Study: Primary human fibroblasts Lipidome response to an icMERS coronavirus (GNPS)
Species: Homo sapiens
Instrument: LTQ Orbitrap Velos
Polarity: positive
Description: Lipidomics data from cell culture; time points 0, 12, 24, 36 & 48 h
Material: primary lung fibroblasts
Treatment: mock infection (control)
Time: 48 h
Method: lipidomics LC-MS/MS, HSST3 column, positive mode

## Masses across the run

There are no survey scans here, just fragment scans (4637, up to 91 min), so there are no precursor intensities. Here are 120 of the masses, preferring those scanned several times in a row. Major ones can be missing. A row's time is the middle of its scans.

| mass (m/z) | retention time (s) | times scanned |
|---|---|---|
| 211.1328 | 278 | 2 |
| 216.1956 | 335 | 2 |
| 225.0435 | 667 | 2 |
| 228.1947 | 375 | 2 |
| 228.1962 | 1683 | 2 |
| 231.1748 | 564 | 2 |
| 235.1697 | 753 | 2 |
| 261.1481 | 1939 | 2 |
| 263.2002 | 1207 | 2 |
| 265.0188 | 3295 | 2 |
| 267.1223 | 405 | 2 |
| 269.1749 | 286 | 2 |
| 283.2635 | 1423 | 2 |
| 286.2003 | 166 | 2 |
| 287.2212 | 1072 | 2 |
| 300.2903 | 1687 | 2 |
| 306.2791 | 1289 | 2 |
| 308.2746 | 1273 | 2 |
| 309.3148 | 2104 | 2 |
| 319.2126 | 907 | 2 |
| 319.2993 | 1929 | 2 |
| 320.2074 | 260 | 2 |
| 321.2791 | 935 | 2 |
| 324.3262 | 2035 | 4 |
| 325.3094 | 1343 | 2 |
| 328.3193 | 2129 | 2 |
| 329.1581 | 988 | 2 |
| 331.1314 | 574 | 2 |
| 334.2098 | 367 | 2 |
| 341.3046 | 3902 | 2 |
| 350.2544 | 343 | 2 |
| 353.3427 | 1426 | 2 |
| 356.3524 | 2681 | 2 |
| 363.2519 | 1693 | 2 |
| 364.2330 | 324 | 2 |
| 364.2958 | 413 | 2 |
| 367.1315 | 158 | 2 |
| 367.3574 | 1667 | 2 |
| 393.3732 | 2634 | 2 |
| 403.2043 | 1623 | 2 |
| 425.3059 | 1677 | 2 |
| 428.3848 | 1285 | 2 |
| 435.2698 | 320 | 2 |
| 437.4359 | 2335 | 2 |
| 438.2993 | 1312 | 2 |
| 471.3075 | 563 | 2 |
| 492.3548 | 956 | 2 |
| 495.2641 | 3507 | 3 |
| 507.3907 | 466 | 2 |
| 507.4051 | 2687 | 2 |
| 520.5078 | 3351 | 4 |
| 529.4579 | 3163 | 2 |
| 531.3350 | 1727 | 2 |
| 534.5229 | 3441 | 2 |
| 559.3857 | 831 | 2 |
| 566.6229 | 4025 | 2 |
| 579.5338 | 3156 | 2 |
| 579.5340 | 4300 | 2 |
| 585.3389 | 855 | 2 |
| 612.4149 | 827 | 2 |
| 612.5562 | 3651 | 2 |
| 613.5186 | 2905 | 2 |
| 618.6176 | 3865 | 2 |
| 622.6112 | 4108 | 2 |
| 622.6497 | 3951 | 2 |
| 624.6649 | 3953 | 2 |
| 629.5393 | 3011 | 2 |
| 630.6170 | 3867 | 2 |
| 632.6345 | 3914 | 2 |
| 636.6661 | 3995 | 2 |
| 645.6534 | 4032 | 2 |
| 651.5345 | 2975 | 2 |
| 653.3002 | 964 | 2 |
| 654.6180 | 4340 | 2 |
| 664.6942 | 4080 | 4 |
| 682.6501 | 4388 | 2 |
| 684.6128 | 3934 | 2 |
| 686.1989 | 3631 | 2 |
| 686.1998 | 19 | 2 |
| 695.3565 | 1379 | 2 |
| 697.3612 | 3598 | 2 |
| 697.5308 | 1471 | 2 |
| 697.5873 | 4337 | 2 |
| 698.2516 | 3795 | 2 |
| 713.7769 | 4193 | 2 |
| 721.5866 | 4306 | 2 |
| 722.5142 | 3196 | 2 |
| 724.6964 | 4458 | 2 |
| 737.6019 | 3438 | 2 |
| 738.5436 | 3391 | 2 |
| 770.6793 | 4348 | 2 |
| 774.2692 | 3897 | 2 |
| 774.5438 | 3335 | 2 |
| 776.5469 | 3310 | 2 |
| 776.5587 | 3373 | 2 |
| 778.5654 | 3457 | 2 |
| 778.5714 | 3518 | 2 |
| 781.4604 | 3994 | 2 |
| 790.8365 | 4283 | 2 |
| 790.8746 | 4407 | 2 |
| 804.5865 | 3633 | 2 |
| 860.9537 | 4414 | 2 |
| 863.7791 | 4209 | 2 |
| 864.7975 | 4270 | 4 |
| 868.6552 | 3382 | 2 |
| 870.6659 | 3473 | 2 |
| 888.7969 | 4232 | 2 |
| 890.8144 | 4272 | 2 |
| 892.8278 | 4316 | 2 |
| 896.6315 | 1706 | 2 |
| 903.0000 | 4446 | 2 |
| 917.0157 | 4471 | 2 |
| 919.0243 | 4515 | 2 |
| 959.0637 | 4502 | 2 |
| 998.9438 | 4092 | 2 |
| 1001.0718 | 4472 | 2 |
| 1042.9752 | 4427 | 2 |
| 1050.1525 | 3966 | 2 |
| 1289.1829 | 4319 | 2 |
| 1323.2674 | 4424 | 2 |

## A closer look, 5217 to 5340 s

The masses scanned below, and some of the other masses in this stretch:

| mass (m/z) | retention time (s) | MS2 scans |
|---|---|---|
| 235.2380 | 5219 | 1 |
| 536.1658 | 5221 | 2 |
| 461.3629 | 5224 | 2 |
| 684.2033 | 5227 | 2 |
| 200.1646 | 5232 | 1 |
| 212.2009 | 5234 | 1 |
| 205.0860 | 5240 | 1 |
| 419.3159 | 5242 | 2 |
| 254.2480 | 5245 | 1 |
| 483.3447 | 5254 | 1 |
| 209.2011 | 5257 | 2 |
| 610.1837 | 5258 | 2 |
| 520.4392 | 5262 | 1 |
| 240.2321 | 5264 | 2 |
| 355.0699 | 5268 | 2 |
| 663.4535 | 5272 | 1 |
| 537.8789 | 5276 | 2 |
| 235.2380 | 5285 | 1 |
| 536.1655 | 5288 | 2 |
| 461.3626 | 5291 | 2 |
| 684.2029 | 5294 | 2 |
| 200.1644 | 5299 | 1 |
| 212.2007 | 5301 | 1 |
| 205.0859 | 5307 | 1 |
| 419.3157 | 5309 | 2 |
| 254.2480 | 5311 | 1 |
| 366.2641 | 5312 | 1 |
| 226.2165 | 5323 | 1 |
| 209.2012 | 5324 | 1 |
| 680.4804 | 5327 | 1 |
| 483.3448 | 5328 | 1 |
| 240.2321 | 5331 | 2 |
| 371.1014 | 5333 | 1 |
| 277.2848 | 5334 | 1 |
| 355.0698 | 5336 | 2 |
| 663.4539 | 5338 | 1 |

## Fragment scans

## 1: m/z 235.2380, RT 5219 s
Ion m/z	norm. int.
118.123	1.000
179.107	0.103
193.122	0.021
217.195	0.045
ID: Ion formula C12H31N2O2+; adduct and structure open.

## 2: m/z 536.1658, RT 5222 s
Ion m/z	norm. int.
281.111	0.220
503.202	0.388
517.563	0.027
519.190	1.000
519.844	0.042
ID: Reads as siloxane background ion. This scan alone may not settle the call.

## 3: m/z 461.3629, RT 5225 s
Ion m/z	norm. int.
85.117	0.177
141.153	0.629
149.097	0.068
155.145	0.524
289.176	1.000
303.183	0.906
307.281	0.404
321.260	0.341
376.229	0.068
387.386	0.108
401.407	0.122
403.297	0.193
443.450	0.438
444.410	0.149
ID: Best ion formula, uncertain: C29H49O4+. This scan alone may not settle the call. Some main peaks are unassigned, so the spectrum may be mixed.

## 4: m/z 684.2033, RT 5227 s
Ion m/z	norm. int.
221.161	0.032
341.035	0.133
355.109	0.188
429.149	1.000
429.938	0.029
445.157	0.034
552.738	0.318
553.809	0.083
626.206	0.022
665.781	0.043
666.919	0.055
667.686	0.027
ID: Reads as siloxane background ion. This scan alone may not settle the call.

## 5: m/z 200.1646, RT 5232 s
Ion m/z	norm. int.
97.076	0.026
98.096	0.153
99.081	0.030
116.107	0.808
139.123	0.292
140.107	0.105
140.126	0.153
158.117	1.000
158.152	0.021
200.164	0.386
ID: Assigned ions: 158.117 C8H16NO2+, 140.107 C8H14NO+, 116.107 C6H14NO+, 98.096 C6H12N+. C11H22NO2+; most likely C11H21NO2 as [M+H]+. No structure assigned.

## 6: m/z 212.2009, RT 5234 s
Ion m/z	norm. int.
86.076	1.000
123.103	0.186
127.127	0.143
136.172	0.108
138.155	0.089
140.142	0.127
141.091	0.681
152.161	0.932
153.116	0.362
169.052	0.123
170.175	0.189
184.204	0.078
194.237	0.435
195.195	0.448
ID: Best ion formula, uncertain: C13H26NO+. This scan alone may not settle the call. Some main peaks are unassigned, so the spectrum may be mixed.

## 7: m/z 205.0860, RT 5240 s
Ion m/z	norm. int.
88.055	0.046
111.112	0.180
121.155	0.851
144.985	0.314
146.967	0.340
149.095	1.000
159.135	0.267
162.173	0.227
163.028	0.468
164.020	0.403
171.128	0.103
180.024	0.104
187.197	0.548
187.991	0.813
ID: Best ion formula, uncertain: C12H13O3+. This scan alone may not settle the call. Some main peaks are unassigned, so the spectrum may be mixed.

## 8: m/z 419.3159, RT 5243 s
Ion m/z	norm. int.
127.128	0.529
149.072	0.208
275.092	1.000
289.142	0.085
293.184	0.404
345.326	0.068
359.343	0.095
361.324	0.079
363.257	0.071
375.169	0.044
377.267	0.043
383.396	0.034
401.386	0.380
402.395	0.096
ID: Best ion formula, uncertain: C26H43O4+. This scan alone may not settle the call. Some main peaks are unassigned, so the spectrum may be mixed.

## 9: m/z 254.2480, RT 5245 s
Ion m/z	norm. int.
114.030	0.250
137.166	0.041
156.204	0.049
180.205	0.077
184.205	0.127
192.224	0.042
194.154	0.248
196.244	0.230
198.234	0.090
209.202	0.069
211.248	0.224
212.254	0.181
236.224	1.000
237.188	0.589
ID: Best ion formula, uncertain: C16H32NO+. This scan alone may not settle the call. Some main peaks are unassigned, so the spectrum may be mixed.

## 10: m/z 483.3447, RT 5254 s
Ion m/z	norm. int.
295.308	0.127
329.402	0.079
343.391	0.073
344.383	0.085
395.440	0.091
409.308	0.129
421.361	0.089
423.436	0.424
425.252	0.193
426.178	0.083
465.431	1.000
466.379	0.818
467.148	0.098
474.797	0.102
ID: Best ion formula, uncertain: C29H48NaO4+. Another ion of the same compound would help confirm this.

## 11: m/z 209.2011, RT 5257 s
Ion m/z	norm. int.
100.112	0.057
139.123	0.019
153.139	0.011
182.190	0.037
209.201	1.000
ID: C13H25N2+; most likely C13H24N2 as [M+H]+. No structure assigned.

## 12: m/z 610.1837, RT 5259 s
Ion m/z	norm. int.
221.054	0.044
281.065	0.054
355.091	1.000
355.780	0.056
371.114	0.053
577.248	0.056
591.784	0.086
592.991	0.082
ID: Reads as siloxane background ion. This scan alone may not settle the call.

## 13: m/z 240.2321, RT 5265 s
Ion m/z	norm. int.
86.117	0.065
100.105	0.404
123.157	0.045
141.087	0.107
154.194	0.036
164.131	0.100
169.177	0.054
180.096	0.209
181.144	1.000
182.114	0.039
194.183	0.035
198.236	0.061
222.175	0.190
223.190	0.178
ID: Best ion formula, uncertain: C15H30NO+. This scan alone may not settle the call. Some main peaks are unassigned, so the spectrum may be mixed.

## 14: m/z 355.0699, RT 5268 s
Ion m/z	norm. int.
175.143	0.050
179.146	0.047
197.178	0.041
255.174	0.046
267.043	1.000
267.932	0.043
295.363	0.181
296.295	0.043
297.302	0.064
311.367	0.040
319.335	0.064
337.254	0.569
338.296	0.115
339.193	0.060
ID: Reads as siloxane background ion. This scan alone may not settle the call.

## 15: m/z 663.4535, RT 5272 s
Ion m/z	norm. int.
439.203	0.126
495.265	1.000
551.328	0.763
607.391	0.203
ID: Assigned product ions: 607.391 C38H56O4P+, 551.328 C34H48O4P+, 495.265 C30H40O4P+. [M+H]+ of C42H63O4P; probably Tris(2,4-di-tert-butylphenyl)phosphate, CC(C)(C)c1ccc(OP(=O)(Oc2ccc(C(C)(C)C)cc2C(C)(C)C)Oc2ccc(C(C)(C)C)cc2C(C)(C)C)c(C(C)(C)C)c1 or a near isomer. Likely class: Organic phosphoric acids and derivatives.
Possible structures for C42H63O4P [M+H]+ (probability):
Tris(2,4-di-tert-butylphenyl)phosphate, CC(C)(C)c1ccc(OP(=O)(Oc2ccc(C(C)(C)C)cc2C(C)(C)C)Oc2ccc(C(C)(C)C)cc2C(C)(C)C)c(C(C)(C)C)c1 (0.49)
tris(3,5-ditert-butylphenyl) phosphate, CC(C)(C)c1cc(OP(=O)(Oc2cc(C(C)(C)C)cc(C(C)(C)C)c2)Oc2cc(C(C)(C)C)cc(C(C)(C)C)c2)cc(C(C)(C)C)c1 (0.04)
none of these (0.47)

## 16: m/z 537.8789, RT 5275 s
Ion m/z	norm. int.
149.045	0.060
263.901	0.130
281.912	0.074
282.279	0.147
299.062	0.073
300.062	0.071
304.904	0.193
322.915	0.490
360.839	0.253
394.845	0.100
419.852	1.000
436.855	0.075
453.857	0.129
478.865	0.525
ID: Reads as inorganic or metal-containing ion.

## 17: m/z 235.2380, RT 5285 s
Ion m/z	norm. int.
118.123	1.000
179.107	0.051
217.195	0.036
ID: Ion formula C12H31N2O2+; adduct and structure open.

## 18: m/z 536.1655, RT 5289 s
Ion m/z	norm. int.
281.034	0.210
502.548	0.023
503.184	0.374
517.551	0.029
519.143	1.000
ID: Reads as siloxane background ion. This scan alone may not settle the call.

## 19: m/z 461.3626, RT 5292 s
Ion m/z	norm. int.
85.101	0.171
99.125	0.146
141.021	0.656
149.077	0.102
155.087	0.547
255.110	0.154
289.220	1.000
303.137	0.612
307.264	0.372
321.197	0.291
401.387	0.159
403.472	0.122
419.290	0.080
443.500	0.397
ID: Best ion formula, uncertain: C29H49O4+. This scan alone may not settle the call. Some main peaks are unassigned, so the spectrum may be mixed.

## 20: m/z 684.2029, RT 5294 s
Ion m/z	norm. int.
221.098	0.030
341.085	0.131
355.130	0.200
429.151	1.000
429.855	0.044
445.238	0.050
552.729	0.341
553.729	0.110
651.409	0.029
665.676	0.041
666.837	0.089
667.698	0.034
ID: Reads as siloxane background ion. This scan alone may not settle the call.

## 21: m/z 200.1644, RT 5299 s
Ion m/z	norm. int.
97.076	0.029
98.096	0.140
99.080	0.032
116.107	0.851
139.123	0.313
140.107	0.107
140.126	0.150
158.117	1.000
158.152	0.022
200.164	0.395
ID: Assigned ions: 158.117 C8H16NO2+, 140.107 C8H14NO+, 116.107 C6H14NO+, 98.096 C6H12N+. C11H22NO2+; most likely C11H21NO2 as [M+H]+. No structure assigned.

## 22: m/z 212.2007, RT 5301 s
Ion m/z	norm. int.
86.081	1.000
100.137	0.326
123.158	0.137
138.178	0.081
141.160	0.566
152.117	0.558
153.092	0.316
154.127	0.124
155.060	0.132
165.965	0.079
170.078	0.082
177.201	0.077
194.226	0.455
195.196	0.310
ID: Best ion formula, uncertain: C13H26NO+. Some main peaks are unassigned, so the spectrum may be mixed.

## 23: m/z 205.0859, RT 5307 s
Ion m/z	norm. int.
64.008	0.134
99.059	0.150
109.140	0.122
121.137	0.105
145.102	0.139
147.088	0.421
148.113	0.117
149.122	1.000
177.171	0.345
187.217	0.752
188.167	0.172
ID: Best ion formula, uncertain: C12H13O3+. This scan alone may not settle the call. Some main peaks are unassigned, so the spectrum may be mixed.

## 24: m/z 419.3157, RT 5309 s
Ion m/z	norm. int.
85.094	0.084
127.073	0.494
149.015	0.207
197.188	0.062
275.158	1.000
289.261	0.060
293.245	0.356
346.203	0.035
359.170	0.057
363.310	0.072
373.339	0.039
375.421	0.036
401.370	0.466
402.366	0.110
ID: Best ion formula, uncertain: C26H43O4+. This scan alone may not settle the call. Some main peaks are unassigned, so the spectrum may be mixed.

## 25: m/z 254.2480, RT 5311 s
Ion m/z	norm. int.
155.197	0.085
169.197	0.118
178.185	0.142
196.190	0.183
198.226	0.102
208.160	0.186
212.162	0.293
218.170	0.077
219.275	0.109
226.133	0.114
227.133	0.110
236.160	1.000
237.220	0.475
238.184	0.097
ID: Best ion formula, uncertain: C16H32NO+. This scan alone may not settle the call. Some main peaks are unassigned, so the spectrum may be mixed.

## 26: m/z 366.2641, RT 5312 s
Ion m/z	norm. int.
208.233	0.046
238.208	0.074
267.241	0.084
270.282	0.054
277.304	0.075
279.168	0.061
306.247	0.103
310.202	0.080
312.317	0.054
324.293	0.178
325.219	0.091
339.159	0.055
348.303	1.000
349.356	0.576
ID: Best ion formula, uncertain: C21H36NO4+. This scan alone may not settle the call. Some main peaks are unassigned, so the spectrum may be mixed.

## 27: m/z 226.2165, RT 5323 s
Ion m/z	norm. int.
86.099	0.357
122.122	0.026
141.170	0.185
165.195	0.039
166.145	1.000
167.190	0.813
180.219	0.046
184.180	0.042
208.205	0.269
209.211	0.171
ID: Best ion formula, uncertain: C14H28NO+. This scan alone may not settle the call. Some main peaks are unassigned, so the spectrum may be mixed.

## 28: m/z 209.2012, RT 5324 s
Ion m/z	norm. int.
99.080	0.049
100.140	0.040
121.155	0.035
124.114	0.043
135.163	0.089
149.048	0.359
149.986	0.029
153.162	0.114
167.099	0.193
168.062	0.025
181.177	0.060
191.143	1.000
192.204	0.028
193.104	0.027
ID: Ion formula C13H25N2+; adduct and structure open. This scan alone may not settle the call. Some main peaks are unassigned, so the spectrum may be mixed.

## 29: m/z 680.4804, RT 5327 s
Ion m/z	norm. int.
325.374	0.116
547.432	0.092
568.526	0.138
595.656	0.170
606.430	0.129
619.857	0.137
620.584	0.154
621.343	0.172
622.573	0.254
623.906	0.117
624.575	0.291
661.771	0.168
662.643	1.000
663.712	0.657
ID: Best ion formula, uncertain: C42H67NO4P+. Another ion of the same compound would help confirm this. Some main peaks are unassigned, so the spectrum may be mixed.

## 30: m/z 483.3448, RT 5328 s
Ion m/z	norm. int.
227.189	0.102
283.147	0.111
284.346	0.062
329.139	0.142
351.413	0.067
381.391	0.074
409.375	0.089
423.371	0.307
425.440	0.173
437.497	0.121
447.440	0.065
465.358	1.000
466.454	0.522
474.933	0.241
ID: Best ion formula, uncertain: C29H48NaO4+. Another ion of the same compound would help confirm this.

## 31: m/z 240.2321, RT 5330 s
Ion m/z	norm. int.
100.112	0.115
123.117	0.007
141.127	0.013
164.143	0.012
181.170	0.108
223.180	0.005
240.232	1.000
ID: Assigned product ions: 141.127 C9H17O+, 100.112 C6H14N+. Best ion formula, uncertain: C15H30NO+.

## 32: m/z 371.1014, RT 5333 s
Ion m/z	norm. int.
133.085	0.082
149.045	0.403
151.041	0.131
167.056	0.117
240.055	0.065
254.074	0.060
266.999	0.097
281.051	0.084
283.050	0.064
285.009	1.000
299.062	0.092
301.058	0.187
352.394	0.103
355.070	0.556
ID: Reads as siloxane background ion. This scan alone may not settle the call.

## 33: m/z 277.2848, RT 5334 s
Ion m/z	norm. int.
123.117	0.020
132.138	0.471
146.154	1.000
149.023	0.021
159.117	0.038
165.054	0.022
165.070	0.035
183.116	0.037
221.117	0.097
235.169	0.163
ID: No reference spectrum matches. No formula scored well. Low-mass fragments fit 146.154 C8H20NO+, 132.138 C7H18NO+.

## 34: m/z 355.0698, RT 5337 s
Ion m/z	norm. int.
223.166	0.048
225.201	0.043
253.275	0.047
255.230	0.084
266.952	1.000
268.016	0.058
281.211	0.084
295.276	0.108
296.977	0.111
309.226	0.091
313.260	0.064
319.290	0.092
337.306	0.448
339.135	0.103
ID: Reads as siloxane background ion. This scan alone may not settle the call.

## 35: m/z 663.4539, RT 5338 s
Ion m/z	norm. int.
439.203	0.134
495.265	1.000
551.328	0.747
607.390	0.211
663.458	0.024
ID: Fragments: 607.390 C38H56O4P+, 551.328 C34H48O4P+, 495.265 C30H40O4P+. [M+H]+ of C42H63O4P; probably Tris(2,4-di-tert-butylphenyl)phosphate, CC(C)(C)c1ccc(OP(=O)(Oc2ccc(C(C)(C)C)cc2C(C)(C)C)Oc2ccc(C(C)(C)C)cc2C(C)(C)C)c(C(C)(C)C)c1 or a near isomer. Likely class: Organic phosphoric acids and derivatives.
Possible structures for C42H63O4P [M+H]+ (probability):
Tris(2,4-di-tert-butylphenyl)phosphate, CC(C)(C)c1ccc(OP(=O)(Oc2ccc(C(C)(C)C)cc2C(C)(C)C)Oc2ccc(C(C)(C)C)cc2C(C)(C)C)c(C(C)(C)C)c1 (0.49)
tris(3,5-ditert-butylphenyl) phosphate, CC(C)(C)c1cc(OP(=O)(Oc2cc(C(C)(C)C)cc(C(C)(C)C)c2)Oc2cc(C(C)(C)C)cc(C(C)(C)C)c2)cc(C(C)(C)C)c1 (0.04)
none of these (0.47)

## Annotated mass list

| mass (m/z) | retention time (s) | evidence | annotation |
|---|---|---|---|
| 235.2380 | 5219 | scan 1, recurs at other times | C12H31N2O2+ (perhaps background, or a peak's tail) |
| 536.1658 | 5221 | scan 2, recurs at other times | probably a siloxane background ion (perhaps background, or a peak's tail) |
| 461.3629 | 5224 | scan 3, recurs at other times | tentatively C29H49O4+ (the spectrum may be mixed) (perhaps background, or a peak's tail) |
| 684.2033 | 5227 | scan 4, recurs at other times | probably a siloxane background ion (perhaps background, or a peak's tail) |
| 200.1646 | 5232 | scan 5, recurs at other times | probably C11H21NO2 [M+H]+ (perhaps background, or a peak's tail) |
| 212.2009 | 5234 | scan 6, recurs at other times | tentatively C13H26NO+ (the spectrum may be mixed) (perhaps background, or a peak's tail) |
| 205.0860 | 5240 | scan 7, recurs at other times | tentatively C12H13O3+ (the spectrum may be mixed) (perhaps background, or a peak's tail) |
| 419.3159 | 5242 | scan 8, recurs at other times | tentatively C26H43O4+ (the spectrum may be mixed) (perhaps background, or a peak's tail) |
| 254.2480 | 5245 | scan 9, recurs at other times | tentatively C16H32NO+ (the spectrum may be mixed) (perhaps background, or a peak's tail) |
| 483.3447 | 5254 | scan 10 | tentatively C29H48NaO4+ |
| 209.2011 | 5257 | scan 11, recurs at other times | probably C13H24N2 [M+H]+ (perhaps background, or a peak's tail) |
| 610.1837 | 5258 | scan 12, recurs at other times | probably a siloxane background ion (perhaps background, or a peak's tail) |
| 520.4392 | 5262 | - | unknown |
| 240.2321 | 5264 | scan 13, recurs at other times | tentatively C15H30NO+ (the spectrum may be mixed) (perhaps background, or a peak's tail) |
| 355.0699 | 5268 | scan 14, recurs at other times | probably a siloxane background ion (perhaps background, or a peak's tail) |
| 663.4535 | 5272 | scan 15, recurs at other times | likely Tris(2,4-di-tert-butylphenyl)phosphate or an isomer, C42H63O4P [M+H]+, usually a lab contaminant (perhaps background, or a peak's tail) |
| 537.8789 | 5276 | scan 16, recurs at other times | probably an inorganic or metal-containing ion (perhaps background, or a peak's tail) |
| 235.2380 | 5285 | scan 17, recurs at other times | C12H31N2O2+ (perhaps background, or a peak's tail) |
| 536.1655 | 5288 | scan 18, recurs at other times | probably a siloxane background ion (perhaps background, or a peak's tail) |
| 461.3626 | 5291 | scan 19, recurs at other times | tentatively C29H49O4+ (the spectrum may be mixed) (perhaps background, or a peak's tail) |
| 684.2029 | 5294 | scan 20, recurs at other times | probably a siloxane background ion (perhaps background, or a peak's tail) |
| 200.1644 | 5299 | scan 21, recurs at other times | probably C11H21NO2 [M+H]+ (perhaps background, or a peak's tail) |
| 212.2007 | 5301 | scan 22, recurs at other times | tentatively C13H26NO+ (the spectrum may be mixed) (perhaps background, or a peak's tail) |
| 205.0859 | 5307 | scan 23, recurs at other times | tentatively C12H13O3+ (the spectrum may be mixed) (perhaps background, or a peak's tail) |
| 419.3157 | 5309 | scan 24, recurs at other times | tentatively C26H43O4+ (the spectrum may be mixed) (perhaps background, or a peak's tail) |
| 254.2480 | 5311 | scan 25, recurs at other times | tentatively C16H32NO+ (the spectrum may be mixed) (perhaps background, or a peak's tail) |
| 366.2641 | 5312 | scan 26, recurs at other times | tentatively C21H36NO4+ (the spectrum may be mixed) (perhaps background, or a peak's tail) |
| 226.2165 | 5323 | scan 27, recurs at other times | tentatively C14H28NO+ (the spectrum may be mixed) (perhaps background, or a peak's tail) |
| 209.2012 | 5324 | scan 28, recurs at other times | probably C13H25N2+ (the spectrum may be mixed) (perhaps background, or a peak's tail) |
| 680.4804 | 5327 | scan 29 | tentatively C42H67NO4P+ (the spectrum may be mixed) |
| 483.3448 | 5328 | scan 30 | tentatively C29H48NaO4+ |
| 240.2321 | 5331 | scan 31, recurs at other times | tentatively C15H30NO+ (perhaps background, or a peak's tail) |
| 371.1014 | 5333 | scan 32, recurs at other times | probably a siloxane background ion (perhaps background, or a peak's tail) |
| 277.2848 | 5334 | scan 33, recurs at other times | unknown (perhaps background, or a peak's tail) |
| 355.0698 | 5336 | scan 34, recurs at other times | probably a siloxane background ion (perhaps background, or a peak's tail) |
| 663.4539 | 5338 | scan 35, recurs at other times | likely Tris(2,4-di-tert-butylphenyl)phosphate or an isomer, C42H63O4P [M+H]+, usually a lab contaminant (perhaps background, or a peak's tail) |